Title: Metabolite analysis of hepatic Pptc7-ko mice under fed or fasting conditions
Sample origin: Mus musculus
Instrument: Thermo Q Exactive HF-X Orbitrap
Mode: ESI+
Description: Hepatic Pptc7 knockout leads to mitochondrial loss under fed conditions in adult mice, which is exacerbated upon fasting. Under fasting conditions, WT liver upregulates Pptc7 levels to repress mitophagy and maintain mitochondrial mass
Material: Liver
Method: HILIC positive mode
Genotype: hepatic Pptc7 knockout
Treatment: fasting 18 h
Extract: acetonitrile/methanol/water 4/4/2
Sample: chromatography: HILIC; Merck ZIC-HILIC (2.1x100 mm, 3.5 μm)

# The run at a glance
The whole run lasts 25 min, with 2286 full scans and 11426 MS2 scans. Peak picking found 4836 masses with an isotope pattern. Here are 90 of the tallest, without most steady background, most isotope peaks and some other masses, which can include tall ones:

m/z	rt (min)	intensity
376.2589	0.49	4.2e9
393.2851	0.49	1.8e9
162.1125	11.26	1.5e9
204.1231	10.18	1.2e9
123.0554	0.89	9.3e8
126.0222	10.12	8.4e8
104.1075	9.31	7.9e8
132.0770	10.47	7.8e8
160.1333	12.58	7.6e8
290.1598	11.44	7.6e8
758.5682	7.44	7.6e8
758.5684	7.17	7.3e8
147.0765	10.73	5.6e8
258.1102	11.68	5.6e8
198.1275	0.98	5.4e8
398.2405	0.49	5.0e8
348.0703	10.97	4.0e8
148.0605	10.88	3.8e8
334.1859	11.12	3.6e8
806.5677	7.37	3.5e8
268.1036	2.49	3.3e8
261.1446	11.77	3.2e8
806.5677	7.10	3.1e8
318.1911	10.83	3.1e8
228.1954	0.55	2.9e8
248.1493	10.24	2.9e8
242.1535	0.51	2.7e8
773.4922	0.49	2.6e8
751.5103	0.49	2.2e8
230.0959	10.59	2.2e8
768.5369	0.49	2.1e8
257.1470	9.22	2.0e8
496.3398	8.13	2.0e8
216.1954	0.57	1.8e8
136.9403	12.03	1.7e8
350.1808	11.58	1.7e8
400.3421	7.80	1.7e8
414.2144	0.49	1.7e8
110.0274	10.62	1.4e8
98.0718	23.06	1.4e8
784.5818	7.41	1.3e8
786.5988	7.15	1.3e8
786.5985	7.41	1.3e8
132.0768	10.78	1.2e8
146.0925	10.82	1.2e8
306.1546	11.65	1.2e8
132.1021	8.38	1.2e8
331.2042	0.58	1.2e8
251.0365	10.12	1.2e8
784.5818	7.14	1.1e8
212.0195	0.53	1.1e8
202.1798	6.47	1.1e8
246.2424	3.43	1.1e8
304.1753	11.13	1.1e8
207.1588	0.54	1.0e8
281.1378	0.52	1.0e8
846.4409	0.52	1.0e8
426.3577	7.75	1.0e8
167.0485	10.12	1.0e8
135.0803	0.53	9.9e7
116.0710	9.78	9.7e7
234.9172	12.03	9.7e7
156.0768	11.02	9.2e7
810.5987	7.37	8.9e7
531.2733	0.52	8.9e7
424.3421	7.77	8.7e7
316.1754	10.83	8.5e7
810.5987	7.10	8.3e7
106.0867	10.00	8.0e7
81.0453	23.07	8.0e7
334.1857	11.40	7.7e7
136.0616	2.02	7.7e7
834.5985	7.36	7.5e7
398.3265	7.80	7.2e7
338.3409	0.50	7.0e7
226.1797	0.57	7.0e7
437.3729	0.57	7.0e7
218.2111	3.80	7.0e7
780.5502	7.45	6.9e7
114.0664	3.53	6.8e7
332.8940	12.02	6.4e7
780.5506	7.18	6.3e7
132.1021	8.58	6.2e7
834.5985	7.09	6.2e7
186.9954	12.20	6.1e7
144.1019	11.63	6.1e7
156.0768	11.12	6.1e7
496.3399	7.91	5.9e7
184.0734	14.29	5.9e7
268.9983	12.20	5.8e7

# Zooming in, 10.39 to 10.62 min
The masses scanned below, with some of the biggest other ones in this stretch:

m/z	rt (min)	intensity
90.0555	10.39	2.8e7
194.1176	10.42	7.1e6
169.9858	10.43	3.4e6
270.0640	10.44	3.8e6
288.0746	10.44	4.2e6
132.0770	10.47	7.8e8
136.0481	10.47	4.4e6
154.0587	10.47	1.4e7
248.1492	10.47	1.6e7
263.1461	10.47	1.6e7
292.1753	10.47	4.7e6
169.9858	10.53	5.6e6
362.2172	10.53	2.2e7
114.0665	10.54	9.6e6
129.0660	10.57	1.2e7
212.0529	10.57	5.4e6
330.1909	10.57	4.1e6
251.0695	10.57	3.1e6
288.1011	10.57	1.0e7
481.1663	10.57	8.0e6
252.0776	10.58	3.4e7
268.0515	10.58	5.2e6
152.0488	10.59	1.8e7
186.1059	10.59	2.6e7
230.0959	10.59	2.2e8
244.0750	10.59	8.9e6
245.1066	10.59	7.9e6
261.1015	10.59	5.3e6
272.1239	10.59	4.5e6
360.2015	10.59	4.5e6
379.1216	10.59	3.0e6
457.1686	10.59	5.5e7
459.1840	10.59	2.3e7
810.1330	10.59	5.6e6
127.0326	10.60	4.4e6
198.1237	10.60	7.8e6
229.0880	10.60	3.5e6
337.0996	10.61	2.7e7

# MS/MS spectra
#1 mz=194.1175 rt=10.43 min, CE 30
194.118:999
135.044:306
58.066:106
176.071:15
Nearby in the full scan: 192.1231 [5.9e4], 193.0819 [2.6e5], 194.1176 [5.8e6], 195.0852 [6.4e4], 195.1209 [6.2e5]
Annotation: [M]+ of C11H16NO2; best candidate, uncertain: (4-carboxyphenyl)methyl-trimethylazanium, C[N+](C)(C)Cc1ccc(C(=O)O)cc1.
Candidates for C11H16NO2 [M]+, with the chance of each:
0.58 (4-carboxyphenyl)methyl-trimethylazanium, C[N+](C)(C)Cc1ccc(C(=O)O)cc1
0.06 (3-carboxyphenyl)methyl-trimethylazanium, C[N+](C)(C)Cc1cccc(C(=O)O)c1
0.36 none of these
Assigned peaks:
58.066 C3H8N+
135.044 C8H7O2+ (loss of C3H9N)
194.118 C11H16NO2+ (precursor)

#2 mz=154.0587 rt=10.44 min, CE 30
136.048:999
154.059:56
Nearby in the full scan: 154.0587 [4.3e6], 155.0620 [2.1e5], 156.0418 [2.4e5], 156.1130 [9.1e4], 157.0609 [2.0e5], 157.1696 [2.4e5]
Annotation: [M+Na]+ of C4H9N3O2, probably Creatine, CN(CC(=O)O)C(=N)N.
Candidates for C4H9N3O2 [M+Na]+, with the chance of each:
0.75 Creatine, CN(CC(=O)O)C(=N)N
0.06 2-carbamimidamidopropanoic acid, CC(NC(=N)N)C(=O)O
0.19 none of these
Assigned peaks:
136.048 C4H7N3NaO+ (loss of H2O)
154.059 C4H9N3NaO2+ (precursor)

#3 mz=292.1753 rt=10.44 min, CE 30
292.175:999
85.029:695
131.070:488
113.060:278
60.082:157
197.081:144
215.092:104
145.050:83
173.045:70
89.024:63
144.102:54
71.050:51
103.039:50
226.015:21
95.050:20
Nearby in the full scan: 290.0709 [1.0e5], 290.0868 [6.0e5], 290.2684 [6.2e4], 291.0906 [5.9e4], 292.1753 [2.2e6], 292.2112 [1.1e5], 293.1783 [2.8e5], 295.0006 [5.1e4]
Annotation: Fragments are those of a acylcarnitine. Mass fits CAR 6:0;O2, C13H25NO6, as [M+H]+. Only the carbons, unsaturation and extra oxygens of the chain are known.
Assigned peaks:
60.082 C3H10N+
71.050 C4H7O+
85.029 C4H5O2+
89.024 C3H5O3+
103.039 C4H7O3+
113.060 C6H9O2+
131.070 C6H11O3+
144.102 C7H14NO2+
145.050 C6H9O4+
197.081 C10H13O4+
215.092 C10H15O5+
292.175 C13H26NO6+ (precursor)

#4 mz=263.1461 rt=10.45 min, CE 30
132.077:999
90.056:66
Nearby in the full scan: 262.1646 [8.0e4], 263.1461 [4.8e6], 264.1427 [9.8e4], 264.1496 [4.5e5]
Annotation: Appears at about the same time as scan 2, and the two masses fit one molecule, C4H9N3O2, as [M+Na]+ there and [2M+H]+ here. That would make the ion C8H19N6O4+.
Assigned peaks:
90.056 C3H8NO2+
132.077 C4H10N3O2+

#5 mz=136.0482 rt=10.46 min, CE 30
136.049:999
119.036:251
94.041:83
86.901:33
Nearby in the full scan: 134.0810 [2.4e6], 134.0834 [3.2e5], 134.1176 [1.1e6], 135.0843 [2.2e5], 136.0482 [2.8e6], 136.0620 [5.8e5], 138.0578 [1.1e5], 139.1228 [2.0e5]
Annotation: Appears at about the same time as scan 2, which has this ion among its fragments, so it may be a piece formed before the scan. From this scan alone: Ion formula C4H7N3NaO+; adduct and structure open. This ion alone may not settle the call.

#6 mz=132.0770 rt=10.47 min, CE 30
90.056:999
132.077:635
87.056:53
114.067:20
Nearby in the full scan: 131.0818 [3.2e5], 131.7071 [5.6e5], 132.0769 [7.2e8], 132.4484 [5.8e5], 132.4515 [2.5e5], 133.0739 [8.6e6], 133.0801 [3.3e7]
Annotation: Comes out with scan 2, and together they fit one molecule, C4H9N3O2, as [M+Na]+ there and [M+H]+ here. That would make the ion C4H10N3O2+.
Assigned peaks:
87.056 C3H7N2O+ (loss of CH3NO)
90.056 C3H8NO2+ (loss of CH2N2)
132.077 C4H10N3O2+ (precursor)

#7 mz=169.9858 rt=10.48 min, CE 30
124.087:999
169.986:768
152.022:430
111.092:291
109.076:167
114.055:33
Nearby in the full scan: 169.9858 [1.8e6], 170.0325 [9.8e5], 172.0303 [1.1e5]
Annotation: Not annotated.

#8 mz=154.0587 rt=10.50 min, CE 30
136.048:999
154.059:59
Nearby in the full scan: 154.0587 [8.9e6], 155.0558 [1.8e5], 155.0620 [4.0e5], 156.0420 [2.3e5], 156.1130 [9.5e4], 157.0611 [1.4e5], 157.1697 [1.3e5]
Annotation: [M+Na]+ of C4H9N3O2; best candidate, uncertain: Creatine, CN(CC(=O)O)C(=N)N. This scan alone may not settle the call.
Candidates for C4H9N3O2 [M+Na]+, with the chance of each:
0.69 Creatine, CN(CC(=O)O)C(=N)N
0.06 2-carbamimidamidopropanoic acid, CC(NC(=N)N)C(=O)O
0.25 none of these
Assigned peaks:
136.048 C4H7N3NaO+ (loss of H2O)
154.059 C4H9N3NaO2+ (precursor)

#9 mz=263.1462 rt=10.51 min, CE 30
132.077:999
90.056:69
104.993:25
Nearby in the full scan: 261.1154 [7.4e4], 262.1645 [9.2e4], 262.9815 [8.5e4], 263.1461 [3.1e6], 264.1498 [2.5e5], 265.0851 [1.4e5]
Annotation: Comes out with scan 2, and together they fit one molecule, C4H9N3O2, as [M+Na]+ there and [2M+H]+ here. That would make the ion C8H19N6O4+.
Assigned peaks:
90.056 C3H8NO2+
132.077 C4H10N3O2+

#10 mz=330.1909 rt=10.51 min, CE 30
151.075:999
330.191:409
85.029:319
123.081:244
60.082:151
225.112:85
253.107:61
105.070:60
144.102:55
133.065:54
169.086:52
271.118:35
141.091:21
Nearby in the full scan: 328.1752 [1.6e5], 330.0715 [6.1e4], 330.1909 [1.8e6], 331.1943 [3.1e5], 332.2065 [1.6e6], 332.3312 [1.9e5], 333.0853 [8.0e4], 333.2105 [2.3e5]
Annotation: Ion formula C16H28NO6+; adduct and structure open.
Assigned peaks:
60.082 C3H10N+
85.029 C4H5O2+
105.070 C8H9+
123.081 C8H11O+
133.065 C9H9O+
144.102 C7H14NO2+
151.075 C9H11O2+
169.086 C9H13O3+
225.112 C12H17O4+
253.107 C13H17O5+
330.191 C16H28NO6+ (precursor)

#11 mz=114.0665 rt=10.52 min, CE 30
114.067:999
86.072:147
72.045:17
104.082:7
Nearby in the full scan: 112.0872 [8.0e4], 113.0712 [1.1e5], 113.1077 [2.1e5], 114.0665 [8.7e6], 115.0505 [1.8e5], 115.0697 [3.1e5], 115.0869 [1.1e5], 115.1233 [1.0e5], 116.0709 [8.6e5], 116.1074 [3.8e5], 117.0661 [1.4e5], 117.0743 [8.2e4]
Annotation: Likely Creatinine, CN1CC(=O)NC1=N or a close isomer (C4H7N3O, [M+H]+).
Candidates, with the chance of each:
0.36 Creatinine, CN1CC(=O)NC1=N as [M+H]+
0.05 Creatine, CN(CC(=O)O)C(=N)N as [M+H-H2O]+
0.59 none of these
Assigned peaks:
72.045 C3H6NO+ (loss of CH2N2)
86.072 C3H8N3+ (loss of CO)
114.067 C4H8N3O+ (precursor)

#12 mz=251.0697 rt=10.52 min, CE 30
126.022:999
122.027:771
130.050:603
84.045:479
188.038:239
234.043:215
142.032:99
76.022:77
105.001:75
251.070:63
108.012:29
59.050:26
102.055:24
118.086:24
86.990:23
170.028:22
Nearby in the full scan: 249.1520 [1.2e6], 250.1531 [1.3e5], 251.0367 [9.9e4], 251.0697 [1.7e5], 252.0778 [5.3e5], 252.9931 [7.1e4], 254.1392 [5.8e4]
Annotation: [M+H]+ of C8H14N2O5S, probably gamma-Glutamylcysteine, NC(CCC(=O)NC(CS)C(=O)O)C(=O)O. Likely class: Carboxylic acids and derivatives.
Candidates for C8H14N2O5S [M+H]+, with the chance of each:
0.78 gamma-Glutamylcysteine, NC(CCC(=O)NC(CS)C(=O)O)C(=O)O
0.22 none of these
Assigned peaks:
76.022 C2H6NS+
84.045 C4H6NO+
105.001 C3H5O2S+
122.027 C3H8NO2S+
126.022 C2H8NO3S+
130.050 C5H8NO3+
142.032 C6H8NOS+
188.038 C7H10NO3S+ (loss of CH5NO2)
234.043 C8H12NO5S+ (loss of NH3)
251.070 C8H15N2O5S+ (precursor)

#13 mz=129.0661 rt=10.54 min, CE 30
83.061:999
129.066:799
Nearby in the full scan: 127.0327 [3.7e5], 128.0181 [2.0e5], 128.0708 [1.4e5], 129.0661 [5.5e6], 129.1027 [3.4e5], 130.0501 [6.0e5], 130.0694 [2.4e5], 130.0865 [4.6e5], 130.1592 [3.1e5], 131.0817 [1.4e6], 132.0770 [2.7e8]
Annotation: Ion formula C5H9N2O2+; adduct and structure open.
Assigned peaks:
83.061 C4H7N2+ (loss of CH2O2)
129.066 C5H9N2O2+ (precursor)

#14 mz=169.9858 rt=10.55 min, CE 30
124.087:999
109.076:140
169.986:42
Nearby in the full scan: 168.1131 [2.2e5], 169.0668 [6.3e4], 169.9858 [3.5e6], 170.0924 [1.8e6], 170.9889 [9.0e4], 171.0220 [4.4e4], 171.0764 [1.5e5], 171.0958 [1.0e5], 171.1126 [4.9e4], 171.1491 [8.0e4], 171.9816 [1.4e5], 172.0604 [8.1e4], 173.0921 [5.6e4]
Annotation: No confident match or formula.

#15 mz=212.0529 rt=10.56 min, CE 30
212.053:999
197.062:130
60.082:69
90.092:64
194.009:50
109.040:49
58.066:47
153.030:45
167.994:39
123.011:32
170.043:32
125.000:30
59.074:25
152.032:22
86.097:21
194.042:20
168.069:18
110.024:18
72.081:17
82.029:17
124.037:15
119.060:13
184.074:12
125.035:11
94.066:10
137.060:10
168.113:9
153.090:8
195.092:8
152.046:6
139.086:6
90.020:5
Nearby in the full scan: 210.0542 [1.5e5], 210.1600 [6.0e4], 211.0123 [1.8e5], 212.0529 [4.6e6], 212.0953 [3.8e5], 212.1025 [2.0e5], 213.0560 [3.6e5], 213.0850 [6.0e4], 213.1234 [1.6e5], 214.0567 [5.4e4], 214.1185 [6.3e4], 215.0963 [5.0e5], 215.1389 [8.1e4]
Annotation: Ion formula C7H11NNaO5+; adduct and structure open. This scan alone may not settle the call.

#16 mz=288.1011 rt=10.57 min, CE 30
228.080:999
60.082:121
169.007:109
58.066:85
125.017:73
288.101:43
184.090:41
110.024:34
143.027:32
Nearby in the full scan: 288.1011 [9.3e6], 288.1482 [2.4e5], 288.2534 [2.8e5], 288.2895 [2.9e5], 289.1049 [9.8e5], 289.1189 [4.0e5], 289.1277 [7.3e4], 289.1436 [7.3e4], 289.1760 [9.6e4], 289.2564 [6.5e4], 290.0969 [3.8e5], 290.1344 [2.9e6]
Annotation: Best ion formula, uncertain: C11H18N3O4S+.
Assigned peaks:
58.066 C3H8N+
60.082 C3H10N+
125.017 C5H5N2S+
169.007 C6H5N2O2S+
184.090 C8H14N3S+
228.080 C9H14N3O2S+ (loss of C2H4O2)
288.101 C11H18N3O4S+ (precursor)

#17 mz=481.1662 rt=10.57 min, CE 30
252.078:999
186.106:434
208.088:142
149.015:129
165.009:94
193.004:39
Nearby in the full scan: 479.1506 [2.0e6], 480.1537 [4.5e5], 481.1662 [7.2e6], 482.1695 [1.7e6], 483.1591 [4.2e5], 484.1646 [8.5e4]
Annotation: [2M+Na]+ of C9H15N3O2S, probably Ergothioneine, C[N+](C)(C)C(Cc1cnc([S-])[nH]1)C(=O)O. Likely class: Carboxylic acids and derivatives. This ion alone may not settle the call.
Assigned peaks:
149.015 C5H6N2NaS+
165.009 C5H6N2NaOS+
186.106 C8H16N3S+

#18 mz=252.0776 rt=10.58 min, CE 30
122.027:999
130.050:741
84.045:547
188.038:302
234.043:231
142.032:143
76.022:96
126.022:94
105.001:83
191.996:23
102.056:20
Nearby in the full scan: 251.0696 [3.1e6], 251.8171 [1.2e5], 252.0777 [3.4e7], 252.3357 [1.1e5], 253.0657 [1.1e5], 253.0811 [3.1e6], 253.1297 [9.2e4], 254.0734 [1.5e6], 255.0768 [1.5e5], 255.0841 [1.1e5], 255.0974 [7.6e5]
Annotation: Elutes with scan 17, and together they fit one molecule, C9H15N3O2S, as [2M+Na]+ there and [M+Na]+ here. [M+Na]+ of C9H15N3O2S, probably Ergothioneine, C[N+](C)(C)C(Cc1cnc([S-])[nH]1)C(=O)O. This ion alone may not settle the call.
Assigned peaks:
76.022 C2H6NS+
84.045 C4H6NO+
105.001 C3H5O2S+
122.027 C3H8NO2S+
130.050 C6H7N2Na+•
142.032 C6H8NOS+

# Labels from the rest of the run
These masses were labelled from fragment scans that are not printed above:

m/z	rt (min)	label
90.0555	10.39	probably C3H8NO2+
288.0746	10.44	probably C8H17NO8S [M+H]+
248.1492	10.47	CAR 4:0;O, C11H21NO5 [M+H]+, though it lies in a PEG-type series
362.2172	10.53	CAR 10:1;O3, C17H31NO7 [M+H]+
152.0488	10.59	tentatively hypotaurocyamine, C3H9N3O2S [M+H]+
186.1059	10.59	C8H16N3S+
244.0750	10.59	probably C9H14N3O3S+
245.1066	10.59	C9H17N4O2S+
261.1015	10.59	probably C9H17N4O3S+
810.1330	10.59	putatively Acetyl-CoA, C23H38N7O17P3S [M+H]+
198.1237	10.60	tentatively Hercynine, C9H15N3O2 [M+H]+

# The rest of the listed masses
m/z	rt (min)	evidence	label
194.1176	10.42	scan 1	tentatively (4-carboxyphenyl)methyl-trimethylazanium, C11H16NO2 [M]+, usually a lab contaminant
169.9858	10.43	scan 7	not assigned
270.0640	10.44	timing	probably [M+H-H2O]+ of the molecule that gives 288.0746 (C8H17NO8S)
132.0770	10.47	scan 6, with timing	probably [M+H]+ of the molecule that gives 154.0587 (likely Creatine)
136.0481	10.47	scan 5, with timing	C4H7N3NaO+, probably an in-source fragment of the molecule that gives 154.0587 (likely Creatine)
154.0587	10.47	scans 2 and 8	likely Creatine, C4H9N3O2 [M+Na]+
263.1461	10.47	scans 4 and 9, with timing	probably [2M+H]+ of the molecule that gives 154.0587 (likely Creatine)
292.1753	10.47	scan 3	CAR 6:0;O2, C13H25NO6 [M+H]+, though it lies in a PEG-type series
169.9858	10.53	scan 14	not assigned
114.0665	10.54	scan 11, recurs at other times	likely Creatinine or an isomer, C4H7N3O [M+H]+ (perhaps background, or a peak's tail)
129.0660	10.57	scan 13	C5H9N2O2+
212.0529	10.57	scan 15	probably C7H11NNaO5+
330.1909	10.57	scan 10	C16H28NO6+
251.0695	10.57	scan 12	likely gamma-Glutamylcysteine, C8H14N2O5S [M+H]+
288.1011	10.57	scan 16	tentatively C11H18N3O4S+
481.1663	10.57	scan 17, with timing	probably [2M+Na]+ of the molecule that gives 252.0776 (likely Ergothioneine)
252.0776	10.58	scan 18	likely Ergothioneine, C9H15N3O2S [M+Na]+
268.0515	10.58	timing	probably [M+K]+ of the molecule that gives 252.0776 (likely Ergothioneine)
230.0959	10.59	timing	probably [M+H]+ of the molecule that gives 252.0776 (likely Ergothioneine)
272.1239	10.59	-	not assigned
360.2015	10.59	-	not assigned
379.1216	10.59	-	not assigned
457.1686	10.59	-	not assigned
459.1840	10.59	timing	probably [2M+H]+ of the molecule that gives 252.0776 (likely Ergothioneine)
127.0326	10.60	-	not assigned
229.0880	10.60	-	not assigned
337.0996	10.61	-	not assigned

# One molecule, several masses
- At 10.44 min, 2 masses probably come from one molecule, C8H17NO8S: 288.0746 [M+H]+ and 270.0640 [M+H-H2O]+.
- At 10.47 min, 4 masses probably come from one molecule, likely Creatine (C4H9N3O2): 154.0587 [M+Na]+, 132.0770 [M+H]+, 263.1461 [2M+H]+ and 136.0481 fragment.
- At 10.58 min, 5 masses probably come from one molecule, likely Ergothioneine (C9H15N3O2S): 252.0776 [M+Na]+, 230.0959 [M+H]+, 268.0515 [M+K]+, 459.1840 [2M+H]+ and 481.1663 [2M+Na]+.